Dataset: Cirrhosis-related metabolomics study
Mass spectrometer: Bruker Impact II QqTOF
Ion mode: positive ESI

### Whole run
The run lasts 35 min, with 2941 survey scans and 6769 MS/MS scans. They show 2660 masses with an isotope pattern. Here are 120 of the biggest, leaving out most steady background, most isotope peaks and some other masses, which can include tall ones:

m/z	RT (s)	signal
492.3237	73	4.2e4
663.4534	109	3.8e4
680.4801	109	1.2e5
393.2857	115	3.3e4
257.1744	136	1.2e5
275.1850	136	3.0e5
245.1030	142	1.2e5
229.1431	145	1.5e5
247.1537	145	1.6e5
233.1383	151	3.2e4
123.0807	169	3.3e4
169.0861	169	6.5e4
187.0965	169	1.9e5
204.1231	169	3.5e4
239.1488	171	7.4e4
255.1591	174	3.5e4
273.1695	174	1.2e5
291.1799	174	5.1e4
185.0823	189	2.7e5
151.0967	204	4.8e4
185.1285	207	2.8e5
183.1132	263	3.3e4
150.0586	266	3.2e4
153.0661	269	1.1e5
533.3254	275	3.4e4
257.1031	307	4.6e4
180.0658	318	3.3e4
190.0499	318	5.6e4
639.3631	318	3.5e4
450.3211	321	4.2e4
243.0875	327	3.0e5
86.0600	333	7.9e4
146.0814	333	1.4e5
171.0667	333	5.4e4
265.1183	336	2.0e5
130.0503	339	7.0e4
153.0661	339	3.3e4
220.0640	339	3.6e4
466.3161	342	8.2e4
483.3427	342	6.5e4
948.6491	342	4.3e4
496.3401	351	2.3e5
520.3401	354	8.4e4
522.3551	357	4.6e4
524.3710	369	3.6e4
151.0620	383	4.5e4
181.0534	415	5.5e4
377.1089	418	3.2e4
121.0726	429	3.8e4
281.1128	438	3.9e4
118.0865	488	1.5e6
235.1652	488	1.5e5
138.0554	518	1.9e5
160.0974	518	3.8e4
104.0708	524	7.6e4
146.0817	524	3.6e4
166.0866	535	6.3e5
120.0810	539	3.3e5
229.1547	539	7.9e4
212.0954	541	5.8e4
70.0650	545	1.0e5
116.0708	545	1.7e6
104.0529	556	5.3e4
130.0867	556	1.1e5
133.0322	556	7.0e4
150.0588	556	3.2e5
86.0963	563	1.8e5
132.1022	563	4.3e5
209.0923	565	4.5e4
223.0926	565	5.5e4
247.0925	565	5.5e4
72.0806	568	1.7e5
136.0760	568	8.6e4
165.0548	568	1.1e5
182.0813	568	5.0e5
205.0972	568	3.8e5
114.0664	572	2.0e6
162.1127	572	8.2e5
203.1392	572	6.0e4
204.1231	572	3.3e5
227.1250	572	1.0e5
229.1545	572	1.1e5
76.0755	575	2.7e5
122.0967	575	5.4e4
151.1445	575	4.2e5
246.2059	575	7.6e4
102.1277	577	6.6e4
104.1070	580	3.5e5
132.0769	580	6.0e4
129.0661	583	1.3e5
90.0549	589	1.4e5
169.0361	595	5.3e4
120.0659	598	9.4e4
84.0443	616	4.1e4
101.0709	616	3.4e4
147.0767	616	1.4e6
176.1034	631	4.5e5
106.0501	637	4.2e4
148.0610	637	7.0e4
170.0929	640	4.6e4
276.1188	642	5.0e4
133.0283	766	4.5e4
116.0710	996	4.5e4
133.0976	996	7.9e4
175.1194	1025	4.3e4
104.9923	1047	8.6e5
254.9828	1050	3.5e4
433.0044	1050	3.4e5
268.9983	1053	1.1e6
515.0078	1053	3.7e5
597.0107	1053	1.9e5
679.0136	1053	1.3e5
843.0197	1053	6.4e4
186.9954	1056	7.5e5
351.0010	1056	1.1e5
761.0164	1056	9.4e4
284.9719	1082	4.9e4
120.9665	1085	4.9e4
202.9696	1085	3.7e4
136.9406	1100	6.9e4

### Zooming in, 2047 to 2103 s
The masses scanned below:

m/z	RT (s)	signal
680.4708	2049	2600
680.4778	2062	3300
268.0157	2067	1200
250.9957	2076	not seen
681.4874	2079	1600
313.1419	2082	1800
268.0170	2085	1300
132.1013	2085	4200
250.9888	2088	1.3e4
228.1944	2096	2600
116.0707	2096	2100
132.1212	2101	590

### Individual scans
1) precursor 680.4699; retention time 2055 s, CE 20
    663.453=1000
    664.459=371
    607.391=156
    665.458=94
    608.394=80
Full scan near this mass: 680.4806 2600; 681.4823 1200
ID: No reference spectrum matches. Ranked ion formulas (unconfirmed): C38H66NO9+, score 0.11.

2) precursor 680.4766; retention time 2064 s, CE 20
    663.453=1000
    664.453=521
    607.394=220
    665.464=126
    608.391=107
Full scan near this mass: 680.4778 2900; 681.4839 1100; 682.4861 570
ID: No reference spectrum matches. Ranked ion formulas (unconfirmed): C35H70NO9S+, score 0.35; C42H67NO4P+, score 0.24. Precursor loses NH3 to 663.453.

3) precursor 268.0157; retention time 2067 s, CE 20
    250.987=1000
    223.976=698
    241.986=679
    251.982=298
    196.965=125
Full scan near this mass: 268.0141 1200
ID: Reads as inorganic or metal-containing ion.

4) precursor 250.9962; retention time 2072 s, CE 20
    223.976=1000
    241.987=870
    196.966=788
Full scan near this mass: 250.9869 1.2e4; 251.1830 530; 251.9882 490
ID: Reads as inorganic or metal-containing ion. This scan alone may not settle the call.

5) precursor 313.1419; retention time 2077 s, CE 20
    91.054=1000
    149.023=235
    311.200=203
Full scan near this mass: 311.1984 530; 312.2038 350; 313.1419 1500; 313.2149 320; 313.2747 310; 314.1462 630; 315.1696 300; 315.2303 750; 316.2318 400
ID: [M+H]+ of C19H20O4; probably Benzyl butyl phthalate, CCCCOC(=O)c1ccccc1C(=O)OCc1ccccc1 or a near isomer. Likely class: Benzene and substituted derivatives. This scan alone may not settle the call.

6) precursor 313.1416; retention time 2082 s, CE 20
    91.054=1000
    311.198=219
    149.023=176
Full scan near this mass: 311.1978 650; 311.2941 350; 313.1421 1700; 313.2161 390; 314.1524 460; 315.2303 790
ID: Tentatively Benzyl butyl phthalate, CCCCOC(=O)c1ccccc1C(=O)OCc1ccccc1 or a related isomer (C19H20O4, [M+H]+). This scan alone may not settle the call.

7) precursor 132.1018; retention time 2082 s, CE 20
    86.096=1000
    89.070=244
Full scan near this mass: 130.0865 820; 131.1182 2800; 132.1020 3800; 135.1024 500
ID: Ion C6H14NO2+, likely [M+H]+ of C6H13NO2; structure open.
Candidates for C6H13NO2 [M+H]+, with the chance of each: Leucine, CC(C)CC(N)C(=O)O: 13% | Isoleucine, CCC(C)C(N)C(=O)O: 7% | other: 80%

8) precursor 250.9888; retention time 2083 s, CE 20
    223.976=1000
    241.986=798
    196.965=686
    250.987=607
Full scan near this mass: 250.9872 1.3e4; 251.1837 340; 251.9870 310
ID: Reads as inorganic or metal-containing ion.

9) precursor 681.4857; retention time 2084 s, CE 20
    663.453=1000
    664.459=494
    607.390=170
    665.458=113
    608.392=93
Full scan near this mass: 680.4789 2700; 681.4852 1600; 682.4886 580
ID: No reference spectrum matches. Ranked ion formulas (unconfirmed): C41H65N2O6+, score 0.19. Precursor loses NH3 to 664.459.

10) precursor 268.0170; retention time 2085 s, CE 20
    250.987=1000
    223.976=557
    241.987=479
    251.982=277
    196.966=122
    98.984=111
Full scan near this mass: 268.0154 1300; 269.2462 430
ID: Reads as inorganic or metal-containing ion.

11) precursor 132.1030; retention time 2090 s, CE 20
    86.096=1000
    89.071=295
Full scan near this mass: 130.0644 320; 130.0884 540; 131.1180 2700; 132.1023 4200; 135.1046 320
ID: Ion C6H14NO2+, likely [M+H]+ of C6H13NO2; structure open. Likely class: Carboxylic acids and derivatives.
Candidates for C6H13NO2 [M+H]+, with the chance of each: Leucine, CC(C)CC(N)C(=O)O: 14% | Isoleucine, CCC(C)C(N)C(=O)O: 8% | other: 78%

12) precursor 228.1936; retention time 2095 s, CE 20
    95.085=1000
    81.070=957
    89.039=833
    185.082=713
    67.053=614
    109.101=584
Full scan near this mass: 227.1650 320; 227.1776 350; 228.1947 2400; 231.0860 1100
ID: Composition C13H26NO2+; not identified further. This scan alone may not settle the call.

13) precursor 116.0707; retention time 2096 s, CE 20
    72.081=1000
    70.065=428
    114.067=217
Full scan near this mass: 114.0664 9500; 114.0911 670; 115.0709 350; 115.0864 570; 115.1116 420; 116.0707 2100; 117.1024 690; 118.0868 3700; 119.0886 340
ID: Ion C5H10NO2+, likely [M+H]+ of C5H9NO2; structure open.
Candidates for C5H9NO2 [M+H]+, with the chance of each: Proline, O=C(O)C1CCCN1: 33% | Allylglycine, C=CCC(N)C(=O)O: 4% | other: 63%

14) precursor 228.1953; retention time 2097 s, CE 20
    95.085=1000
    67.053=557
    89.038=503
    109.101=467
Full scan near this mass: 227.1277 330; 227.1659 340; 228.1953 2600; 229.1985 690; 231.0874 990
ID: Fragments: 109.101 C8H13+, 95.085 C7H11+, 89.038 C7H5+, 67.053 C5H7+. Composition C13H26NO2+; not identified further.

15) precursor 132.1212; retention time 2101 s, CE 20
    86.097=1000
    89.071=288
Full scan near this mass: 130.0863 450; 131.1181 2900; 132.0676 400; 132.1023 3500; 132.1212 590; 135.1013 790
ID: Ion C6H15N2O+, likely [M+H]+ of C6H14N2O; structure open. What was isolated is the M+1 isotope of that ion. The spectrum may be mixed.

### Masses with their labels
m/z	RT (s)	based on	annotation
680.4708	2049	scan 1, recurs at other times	unlabelled (perhaps background, or a peak's tail)
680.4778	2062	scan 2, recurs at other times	unlabelled (perhaps background, or a peak's tail)
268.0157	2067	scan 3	probably an inorganic or metal-containing ion
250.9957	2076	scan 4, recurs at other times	probably an inorganic or metal-containing ion (not in the survey scan, so doubtful) (perhaps background, or a peak's tail)
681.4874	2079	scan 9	unlabelled
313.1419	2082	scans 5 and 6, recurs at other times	likely Benzyl butyl phthalate or an isomer, C19H20O4 [M+H]+, usually a lab contaminant (perhaps background, or a peak's tail)
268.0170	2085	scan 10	probably an inorganic or metal-containing ion
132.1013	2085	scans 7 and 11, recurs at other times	probably C6H13NO2 [M+H]+ (perhaps background, or a peak's tail)
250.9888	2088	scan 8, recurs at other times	probably an inorganic or metal-containing ion (perhaps background, or a peak's tail)
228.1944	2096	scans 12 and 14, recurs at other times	probably C13H26NO2+ (perhaps background, or a peak's tail)
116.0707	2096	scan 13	probably C5H9NO2 [M+H]+
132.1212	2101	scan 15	perhaps an isotope peak of C6H15N2O+